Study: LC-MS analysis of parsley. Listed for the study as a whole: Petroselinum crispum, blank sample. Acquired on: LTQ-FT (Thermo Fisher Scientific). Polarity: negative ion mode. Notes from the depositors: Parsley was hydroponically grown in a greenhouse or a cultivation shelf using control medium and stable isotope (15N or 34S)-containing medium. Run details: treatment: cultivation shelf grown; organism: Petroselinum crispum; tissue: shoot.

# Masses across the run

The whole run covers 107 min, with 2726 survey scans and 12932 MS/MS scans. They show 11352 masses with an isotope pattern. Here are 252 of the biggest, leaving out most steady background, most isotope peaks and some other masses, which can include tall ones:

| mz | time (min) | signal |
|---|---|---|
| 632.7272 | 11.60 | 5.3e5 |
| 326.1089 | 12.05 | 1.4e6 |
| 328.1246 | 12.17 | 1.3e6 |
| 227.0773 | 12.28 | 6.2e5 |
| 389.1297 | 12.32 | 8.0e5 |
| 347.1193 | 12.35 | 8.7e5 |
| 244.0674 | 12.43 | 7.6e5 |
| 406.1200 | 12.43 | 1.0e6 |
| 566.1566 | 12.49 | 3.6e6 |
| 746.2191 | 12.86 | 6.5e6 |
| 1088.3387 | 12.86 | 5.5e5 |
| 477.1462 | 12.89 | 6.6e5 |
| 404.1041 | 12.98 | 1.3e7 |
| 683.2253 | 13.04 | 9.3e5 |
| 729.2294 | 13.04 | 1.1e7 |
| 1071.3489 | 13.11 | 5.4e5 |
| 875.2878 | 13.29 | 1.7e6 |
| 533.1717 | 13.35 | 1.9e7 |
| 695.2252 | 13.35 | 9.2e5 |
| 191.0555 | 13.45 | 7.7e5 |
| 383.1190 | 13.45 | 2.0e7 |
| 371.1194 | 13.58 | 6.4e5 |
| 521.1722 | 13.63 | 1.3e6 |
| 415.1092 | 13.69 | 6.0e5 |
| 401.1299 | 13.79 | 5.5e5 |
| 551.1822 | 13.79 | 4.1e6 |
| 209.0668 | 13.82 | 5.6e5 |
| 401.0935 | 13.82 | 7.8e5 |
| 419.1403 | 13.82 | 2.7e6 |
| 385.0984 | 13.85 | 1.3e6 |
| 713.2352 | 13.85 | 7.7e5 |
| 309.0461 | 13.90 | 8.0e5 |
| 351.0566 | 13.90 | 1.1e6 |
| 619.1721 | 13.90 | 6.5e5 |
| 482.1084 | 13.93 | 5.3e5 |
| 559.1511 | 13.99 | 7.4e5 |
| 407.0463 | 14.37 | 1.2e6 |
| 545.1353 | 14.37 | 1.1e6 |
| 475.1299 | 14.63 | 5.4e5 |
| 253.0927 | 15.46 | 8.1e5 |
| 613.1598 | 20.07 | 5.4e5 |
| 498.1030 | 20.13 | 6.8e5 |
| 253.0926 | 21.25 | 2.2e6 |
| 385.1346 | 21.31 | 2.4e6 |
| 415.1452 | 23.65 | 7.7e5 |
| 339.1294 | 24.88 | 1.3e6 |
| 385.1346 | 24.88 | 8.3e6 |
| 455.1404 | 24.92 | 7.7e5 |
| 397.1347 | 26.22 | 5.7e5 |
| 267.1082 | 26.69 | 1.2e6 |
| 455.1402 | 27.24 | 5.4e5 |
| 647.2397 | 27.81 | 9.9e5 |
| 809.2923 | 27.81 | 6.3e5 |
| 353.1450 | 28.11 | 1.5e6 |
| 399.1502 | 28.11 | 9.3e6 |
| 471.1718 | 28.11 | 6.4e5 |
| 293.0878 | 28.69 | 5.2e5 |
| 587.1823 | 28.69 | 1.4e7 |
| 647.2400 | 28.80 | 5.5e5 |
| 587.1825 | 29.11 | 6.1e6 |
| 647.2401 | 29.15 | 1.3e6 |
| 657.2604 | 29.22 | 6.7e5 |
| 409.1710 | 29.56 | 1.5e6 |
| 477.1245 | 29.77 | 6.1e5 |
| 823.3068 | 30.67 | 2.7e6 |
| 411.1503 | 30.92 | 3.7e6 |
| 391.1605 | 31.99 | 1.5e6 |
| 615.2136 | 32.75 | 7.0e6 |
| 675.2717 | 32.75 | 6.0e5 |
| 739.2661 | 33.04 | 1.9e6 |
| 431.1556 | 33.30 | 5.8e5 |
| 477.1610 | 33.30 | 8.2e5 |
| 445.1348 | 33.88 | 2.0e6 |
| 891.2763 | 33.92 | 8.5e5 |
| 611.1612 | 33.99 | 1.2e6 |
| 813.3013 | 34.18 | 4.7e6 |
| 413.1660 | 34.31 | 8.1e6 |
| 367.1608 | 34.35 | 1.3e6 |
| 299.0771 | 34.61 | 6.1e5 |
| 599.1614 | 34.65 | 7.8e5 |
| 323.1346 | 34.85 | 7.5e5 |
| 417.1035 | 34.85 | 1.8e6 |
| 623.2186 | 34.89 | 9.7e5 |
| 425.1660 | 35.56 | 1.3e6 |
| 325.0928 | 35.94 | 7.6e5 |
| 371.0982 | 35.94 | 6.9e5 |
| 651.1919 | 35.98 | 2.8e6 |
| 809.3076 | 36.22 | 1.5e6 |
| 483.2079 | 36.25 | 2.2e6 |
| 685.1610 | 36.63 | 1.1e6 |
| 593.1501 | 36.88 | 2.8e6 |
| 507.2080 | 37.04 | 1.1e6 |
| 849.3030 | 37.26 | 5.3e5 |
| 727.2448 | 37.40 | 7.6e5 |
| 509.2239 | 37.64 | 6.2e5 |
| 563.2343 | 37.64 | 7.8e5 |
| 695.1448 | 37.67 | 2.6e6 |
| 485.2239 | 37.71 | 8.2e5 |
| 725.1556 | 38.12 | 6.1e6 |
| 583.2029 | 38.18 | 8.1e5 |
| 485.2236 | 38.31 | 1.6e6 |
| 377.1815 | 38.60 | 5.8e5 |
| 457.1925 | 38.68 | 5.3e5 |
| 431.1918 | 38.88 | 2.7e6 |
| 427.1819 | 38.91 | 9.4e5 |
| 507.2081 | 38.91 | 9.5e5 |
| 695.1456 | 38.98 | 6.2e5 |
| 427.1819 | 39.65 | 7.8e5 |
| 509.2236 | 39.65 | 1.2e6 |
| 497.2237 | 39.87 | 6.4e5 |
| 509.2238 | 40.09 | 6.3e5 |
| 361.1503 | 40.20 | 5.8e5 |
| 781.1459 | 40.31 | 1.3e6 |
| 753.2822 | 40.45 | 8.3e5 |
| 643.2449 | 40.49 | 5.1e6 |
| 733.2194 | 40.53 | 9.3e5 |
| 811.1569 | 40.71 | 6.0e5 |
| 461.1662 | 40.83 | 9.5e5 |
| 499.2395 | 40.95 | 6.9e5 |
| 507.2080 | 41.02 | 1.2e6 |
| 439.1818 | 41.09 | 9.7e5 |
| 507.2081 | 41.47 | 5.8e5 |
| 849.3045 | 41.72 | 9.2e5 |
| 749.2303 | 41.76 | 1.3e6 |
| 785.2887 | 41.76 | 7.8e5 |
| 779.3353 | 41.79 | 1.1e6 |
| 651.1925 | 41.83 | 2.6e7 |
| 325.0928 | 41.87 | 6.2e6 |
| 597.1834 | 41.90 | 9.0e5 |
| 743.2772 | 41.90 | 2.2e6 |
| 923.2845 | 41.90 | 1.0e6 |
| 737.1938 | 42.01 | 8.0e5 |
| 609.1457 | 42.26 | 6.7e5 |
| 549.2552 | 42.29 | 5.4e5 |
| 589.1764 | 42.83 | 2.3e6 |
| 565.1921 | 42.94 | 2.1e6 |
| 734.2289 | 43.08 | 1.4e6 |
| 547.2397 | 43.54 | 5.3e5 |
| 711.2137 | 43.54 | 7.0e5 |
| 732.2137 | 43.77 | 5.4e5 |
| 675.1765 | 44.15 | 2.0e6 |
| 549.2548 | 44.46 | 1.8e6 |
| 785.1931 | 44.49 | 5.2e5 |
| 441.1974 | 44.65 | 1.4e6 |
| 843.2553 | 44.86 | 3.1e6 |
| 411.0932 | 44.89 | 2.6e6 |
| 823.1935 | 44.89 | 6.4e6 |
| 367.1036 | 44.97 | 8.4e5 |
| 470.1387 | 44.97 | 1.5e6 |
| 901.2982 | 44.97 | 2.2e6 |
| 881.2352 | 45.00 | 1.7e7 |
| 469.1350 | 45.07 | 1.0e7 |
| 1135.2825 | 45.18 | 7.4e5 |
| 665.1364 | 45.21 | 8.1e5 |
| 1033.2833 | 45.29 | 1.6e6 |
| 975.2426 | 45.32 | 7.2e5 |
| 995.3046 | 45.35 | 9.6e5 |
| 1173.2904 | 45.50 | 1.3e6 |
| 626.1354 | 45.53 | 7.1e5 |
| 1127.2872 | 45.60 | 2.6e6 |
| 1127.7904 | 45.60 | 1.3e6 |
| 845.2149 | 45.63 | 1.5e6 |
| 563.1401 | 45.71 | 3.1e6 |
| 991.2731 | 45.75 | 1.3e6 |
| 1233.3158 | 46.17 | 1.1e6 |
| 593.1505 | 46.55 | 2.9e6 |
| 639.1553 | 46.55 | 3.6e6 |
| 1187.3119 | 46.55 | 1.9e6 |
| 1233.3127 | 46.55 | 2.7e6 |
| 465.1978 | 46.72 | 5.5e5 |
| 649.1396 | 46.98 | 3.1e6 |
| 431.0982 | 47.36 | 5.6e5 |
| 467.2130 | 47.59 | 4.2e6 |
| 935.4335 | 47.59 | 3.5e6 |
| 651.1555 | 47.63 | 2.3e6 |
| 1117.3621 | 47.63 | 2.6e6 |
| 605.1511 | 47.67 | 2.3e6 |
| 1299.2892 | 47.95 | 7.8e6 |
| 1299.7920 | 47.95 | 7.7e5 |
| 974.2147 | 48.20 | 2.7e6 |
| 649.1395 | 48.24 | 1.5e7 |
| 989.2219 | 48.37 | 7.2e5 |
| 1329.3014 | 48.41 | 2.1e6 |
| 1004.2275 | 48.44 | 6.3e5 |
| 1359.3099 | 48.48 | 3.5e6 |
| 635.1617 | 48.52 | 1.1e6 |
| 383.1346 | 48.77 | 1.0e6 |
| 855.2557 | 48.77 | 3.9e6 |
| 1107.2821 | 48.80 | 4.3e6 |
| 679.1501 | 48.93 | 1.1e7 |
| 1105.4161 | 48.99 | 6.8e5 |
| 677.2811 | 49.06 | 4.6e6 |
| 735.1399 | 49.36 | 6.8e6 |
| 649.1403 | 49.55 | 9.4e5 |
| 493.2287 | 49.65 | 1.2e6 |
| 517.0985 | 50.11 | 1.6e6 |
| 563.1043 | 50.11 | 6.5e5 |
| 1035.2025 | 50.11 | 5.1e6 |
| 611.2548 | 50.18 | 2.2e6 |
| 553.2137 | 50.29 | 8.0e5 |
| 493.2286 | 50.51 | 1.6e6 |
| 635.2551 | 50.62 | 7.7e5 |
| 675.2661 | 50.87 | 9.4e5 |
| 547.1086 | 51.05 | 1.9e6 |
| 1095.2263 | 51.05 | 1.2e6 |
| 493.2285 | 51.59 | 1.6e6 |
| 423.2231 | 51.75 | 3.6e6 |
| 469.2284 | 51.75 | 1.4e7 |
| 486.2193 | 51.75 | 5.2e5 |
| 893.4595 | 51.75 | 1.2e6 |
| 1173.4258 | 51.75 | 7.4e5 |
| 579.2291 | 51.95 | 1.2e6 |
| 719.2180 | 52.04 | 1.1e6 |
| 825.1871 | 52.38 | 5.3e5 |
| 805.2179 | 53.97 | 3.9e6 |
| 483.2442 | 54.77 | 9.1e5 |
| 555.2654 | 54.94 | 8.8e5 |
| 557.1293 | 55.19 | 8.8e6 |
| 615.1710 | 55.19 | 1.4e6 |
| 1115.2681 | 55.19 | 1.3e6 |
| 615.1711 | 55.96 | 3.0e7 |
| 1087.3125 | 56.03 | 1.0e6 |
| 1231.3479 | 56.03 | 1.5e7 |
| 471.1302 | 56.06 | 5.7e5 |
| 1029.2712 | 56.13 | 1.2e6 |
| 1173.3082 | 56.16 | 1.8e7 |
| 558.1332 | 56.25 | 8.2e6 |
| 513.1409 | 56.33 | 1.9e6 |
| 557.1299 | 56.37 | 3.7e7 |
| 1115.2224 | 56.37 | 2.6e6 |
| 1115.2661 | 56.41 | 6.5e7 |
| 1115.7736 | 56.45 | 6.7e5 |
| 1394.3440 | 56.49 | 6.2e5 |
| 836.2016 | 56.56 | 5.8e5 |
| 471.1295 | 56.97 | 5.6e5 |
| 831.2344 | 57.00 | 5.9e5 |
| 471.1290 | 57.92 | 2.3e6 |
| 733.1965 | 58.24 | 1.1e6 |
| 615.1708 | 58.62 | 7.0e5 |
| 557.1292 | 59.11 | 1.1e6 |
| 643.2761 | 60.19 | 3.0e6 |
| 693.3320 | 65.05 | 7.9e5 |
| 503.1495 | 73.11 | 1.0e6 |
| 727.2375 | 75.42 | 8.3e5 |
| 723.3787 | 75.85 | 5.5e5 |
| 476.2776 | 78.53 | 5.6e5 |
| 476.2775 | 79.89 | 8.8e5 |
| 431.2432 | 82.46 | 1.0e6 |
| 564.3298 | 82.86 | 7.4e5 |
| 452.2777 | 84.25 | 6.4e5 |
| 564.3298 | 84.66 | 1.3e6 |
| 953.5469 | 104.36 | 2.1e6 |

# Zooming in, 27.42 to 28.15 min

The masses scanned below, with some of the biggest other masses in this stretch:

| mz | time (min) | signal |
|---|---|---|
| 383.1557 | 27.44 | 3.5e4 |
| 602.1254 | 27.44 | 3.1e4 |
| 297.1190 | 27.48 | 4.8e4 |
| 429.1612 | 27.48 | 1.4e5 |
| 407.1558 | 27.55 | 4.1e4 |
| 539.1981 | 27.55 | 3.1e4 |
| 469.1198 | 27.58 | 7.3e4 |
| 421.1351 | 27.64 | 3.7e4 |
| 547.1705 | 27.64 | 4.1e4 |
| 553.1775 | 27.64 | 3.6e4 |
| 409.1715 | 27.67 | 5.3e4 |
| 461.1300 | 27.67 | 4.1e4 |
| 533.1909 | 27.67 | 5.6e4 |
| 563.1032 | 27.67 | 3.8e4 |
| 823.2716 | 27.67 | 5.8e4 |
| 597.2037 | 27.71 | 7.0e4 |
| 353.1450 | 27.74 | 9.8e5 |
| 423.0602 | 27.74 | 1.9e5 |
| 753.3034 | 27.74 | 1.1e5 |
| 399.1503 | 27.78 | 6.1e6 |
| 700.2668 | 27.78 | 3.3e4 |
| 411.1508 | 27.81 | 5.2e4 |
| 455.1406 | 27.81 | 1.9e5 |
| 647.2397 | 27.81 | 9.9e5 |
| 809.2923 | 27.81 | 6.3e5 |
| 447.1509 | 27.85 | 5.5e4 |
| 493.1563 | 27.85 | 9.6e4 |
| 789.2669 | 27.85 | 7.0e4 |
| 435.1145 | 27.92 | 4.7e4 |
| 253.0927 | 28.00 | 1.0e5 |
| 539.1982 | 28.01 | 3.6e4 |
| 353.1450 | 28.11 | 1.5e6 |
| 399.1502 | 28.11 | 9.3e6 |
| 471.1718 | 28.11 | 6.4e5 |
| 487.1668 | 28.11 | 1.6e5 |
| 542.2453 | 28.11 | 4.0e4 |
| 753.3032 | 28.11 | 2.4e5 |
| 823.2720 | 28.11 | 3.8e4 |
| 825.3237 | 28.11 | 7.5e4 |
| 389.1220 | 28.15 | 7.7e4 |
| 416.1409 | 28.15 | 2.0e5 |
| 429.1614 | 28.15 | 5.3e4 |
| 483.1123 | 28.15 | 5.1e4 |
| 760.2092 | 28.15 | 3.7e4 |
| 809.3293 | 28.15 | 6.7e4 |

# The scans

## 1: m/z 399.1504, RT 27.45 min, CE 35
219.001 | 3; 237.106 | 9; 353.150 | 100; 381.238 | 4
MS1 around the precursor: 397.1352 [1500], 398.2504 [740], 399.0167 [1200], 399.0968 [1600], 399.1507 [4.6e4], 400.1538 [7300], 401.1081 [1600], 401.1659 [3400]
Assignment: Tentative composition C15H27O12-.

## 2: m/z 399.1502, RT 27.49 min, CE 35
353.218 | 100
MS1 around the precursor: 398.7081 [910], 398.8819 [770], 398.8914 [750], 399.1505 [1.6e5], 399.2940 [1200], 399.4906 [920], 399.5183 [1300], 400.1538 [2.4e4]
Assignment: Tentative composition C15H27O12-. This scan alone may not settle the call. Some main peaks are unassigned, so the spectrum may be mixed.

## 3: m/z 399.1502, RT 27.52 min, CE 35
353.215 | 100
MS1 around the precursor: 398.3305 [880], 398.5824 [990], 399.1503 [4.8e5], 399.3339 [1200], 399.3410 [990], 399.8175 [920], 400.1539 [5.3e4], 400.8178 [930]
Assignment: Tentative composition C15H27O12-. This scan alone may not settle the call. Some main peaks are unassigned, so the spectrum may be mixed.

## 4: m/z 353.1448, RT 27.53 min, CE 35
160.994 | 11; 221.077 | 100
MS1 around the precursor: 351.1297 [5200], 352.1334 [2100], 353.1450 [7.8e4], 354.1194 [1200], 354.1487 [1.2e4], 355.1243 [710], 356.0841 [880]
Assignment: Tentative composition C14H25O10-. This scan alone may not settle the call. Some main peaks are unassigned, so the spectrum may be mixed.

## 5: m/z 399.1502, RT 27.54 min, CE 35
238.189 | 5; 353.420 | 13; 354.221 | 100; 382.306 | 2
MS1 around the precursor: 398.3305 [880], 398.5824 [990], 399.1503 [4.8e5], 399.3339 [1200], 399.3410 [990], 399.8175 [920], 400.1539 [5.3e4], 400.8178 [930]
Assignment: Tentative composition C15H27O12-. This scan alone may not settle the call. Some main peaks are unassigned, so the spectrum may be mixed.

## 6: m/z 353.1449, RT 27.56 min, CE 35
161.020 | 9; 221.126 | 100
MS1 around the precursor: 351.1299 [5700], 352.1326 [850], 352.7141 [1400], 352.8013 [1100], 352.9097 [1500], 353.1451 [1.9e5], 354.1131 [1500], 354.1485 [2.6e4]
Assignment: Tentative composition C14H25O10-. This scan alone may not settle the call.

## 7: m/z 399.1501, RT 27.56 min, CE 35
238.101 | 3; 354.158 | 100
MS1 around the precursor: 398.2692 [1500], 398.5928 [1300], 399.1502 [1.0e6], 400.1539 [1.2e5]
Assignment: Tentative composition C15H27O12-. This scan alone may not settle the call. Some main peaks are unassigned, so the spectrum may be mixed.

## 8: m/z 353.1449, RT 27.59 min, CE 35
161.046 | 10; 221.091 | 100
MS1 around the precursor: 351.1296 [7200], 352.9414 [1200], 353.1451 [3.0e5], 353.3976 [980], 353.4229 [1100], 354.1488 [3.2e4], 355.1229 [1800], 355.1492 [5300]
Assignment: Tentative composition C14H25O10-. This scan alone may not settle the call. Some main peaks are unassigned, so the spectrum may be mixed.

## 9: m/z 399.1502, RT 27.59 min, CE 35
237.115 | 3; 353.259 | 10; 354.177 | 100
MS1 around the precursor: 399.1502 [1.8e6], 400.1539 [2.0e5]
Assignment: Tentative composition C15H27O12-. This scan alone may not settle the call. Some main peaks are unassigned, so the spectrum may be mixed.

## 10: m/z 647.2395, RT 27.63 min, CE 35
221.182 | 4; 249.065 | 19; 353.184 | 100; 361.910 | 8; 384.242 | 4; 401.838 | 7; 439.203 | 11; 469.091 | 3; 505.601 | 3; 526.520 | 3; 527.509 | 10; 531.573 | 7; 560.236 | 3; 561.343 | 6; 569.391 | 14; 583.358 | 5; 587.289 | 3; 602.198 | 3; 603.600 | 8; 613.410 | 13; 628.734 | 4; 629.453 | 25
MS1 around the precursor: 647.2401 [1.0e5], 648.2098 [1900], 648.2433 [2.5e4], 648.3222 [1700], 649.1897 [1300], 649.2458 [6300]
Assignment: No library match. Formula candidates: C38H35N2O8-, score 0.13.

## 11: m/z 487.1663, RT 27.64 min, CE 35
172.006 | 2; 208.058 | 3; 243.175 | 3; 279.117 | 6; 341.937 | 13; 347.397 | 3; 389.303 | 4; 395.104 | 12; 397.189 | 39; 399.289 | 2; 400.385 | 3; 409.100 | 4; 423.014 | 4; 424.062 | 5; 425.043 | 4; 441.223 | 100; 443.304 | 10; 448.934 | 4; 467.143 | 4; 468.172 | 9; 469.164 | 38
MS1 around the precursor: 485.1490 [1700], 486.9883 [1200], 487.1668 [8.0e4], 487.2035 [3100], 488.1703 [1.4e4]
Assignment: Tentative composition C18H31O15-. This scan alone may not settle the call. Some main peaks are unassigned, so the spectrum may be mixed.

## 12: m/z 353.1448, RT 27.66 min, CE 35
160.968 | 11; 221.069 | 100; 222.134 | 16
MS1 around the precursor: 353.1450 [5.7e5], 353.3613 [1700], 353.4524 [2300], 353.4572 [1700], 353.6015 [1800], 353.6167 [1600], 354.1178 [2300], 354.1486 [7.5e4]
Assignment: Tentative composition C14H25O10-. This scan alone may not settle the call.

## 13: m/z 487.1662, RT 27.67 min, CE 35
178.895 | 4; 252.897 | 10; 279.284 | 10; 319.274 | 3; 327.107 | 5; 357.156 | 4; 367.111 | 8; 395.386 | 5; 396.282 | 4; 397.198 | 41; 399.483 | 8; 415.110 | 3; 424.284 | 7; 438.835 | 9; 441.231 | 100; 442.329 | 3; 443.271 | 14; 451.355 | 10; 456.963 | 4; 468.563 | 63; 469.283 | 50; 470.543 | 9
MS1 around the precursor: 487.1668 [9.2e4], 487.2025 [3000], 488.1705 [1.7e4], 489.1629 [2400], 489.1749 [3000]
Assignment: Tentative composition C18H31O15-. Some main peaks are unassigned, so the spectrum may be mixed.

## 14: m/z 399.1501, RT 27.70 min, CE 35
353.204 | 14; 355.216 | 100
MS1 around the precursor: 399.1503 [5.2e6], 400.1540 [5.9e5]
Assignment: Tentative composition C15H27O12-. This ion alone may not settle the call. Some main peaks are unassigned, so the spectrum may be mixed.

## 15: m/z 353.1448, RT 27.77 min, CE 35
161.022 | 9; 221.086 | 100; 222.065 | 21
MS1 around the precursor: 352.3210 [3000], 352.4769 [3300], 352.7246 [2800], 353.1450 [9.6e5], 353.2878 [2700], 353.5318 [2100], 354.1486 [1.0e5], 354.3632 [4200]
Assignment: Tentative composition C14H25O10-. This scan alone may not settle the call.

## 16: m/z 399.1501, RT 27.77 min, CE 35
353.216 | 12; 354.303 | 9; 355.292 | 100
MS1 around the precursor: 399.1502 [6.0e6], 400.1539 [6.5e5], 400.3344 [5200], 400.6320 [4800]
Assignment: Tentative composition C15H27O12-. This ion alone may not settle the call. Some main peaks are unassigned, so the spectrum may be mixed.

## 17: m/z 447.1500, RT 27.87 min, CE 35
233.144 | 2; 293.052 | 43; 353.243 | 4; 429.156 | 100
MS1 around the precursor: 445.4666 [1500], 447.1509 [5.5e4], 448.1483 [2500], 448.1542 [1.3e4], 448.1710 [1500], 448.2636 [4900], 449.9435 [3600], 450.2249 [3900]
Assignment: Tentative composition C19H27O12-. This ion alone may not settle the call. Some main peaks are unassigned, so the spectrum may be mixed.

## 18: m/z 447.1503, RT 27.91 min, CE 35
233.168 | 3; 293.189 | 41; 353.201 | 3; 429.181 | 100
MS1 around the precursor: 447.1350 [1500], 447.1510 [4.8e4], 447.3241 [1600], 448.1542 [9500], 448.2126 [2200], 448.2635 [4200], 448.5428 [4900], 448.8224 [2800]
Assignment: Tentative composition C19H27O12-. This ion alone may not settle the call. Some main peaks are unassigned, so the spectrum may be mixed.

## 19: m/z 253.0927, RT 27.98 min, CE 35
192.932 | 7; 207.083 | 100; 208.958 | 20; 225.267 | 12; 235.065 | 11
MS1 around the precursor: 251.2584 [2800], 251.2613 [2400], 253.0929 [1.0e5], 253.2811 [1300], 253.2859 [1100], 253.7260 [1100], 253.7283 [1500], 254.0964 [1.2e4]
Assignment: Tentative composition C9H17O8-. Some main peaks are unassigned, so the spectrum may be mixed.

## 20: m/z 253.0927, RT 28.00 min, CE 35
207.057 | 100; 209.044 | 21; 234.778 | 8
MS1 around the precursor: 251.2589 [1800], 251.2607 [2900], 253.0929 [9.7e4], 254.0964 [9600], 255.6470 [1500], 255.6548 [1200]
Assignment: Tentative composition C9H17O8-. Some main peaks are unassigned, so the spectrum may be mixed.

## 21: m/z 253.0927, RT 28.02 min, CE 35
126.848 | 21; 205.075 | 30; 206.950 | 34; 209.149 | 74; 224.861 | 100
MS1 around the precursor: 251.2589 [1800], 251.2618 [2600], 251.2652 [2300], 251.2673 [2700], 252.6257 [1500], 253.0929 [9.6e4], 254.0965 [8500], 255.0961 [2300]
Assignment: Tentative composition C9H17O8-. This scan alone may not settle the call. Some main peaks are unassigned, so the spectrum may be mixed.

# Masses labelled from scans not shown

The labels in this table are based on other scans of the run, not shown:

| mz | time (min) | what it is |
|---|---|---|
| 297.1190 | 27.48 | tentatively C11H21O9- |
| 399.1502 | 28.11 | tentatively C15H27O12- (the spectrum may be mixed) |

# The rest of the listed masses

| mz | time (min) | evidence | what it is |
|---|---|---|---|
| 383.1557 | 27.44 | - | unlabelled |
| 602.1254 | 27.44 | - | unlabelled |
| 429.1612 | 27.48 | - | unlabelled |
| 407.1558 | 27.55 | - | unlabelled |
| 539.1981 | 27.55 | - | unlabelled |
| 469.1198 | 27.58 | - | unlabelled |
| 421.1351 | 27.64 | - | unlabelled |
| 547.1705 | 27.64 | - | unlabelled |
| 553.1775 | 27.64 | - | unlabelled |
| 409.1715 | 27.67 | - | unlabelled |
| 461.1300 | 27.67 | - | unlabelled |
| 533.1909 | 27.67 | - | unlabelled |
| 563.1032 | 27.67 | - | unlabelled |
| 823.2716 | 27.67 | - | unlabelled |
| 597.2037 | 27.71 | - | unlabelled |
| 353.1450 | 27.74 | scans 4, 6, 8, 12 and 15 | tentatively C14H25O10- (the spectrum may be mixed) |
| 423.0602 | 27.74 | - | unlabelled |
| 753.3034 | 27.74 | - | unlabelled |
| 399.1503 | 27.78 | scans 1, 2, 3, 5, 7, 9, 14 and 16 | tentatively C15H27O12- |
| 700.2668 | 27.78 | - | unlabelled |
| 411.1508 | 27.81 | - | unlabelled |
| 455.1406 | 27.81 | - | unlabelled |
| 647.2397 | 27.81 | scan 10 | unlabelled |
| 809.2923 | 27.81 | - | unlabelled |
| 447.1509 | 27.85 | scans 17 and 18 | tentatively C19H27O12- (the spectrum may be mixed) |
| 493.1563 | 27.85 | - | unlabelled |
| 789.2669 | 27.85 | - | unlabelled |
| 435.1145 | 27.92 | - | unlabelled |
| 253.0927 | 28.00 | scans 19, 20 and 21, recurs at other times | tentatively C9H17O8- (the spectrum may be mixed) (perhaps background, or a peak's tail) |
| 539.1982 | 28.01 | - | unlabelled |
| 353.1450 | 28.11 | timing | probably [M-H]- of the molecule that gives 399.1502 (tentatively C14H26O10) |
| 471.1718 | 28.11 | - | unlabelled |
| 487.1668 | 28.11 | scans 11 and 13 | tentatively C18H31O15- (the spectrum may be mixed) |
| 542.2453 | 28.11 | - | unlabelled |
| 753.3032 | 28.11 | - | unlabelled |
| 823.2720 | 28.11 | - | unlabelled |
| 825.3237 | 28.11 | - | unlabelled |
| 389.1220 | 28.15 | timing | probably [M+Cl]- of the molecule that gives 399.1502 (tentatively C14H26O10) |
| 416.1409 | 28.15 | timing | probably [M+NO3]- of the molecule that gives 399.1502 (tentatively C14H26O10) |
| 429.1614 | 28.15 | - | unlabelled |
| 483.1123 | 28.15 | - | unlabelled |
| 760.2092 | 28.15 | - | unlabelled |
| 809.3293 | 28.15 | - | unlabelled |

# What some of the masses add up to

- At 28.11 min, 4 masses probably come from one molecule, C14H26O10: 399.1502 [M+HCOO]-, 353.1450 [M-H]-, 389.1220 [M+Cl]- and 416.1409 [M+NO3]-.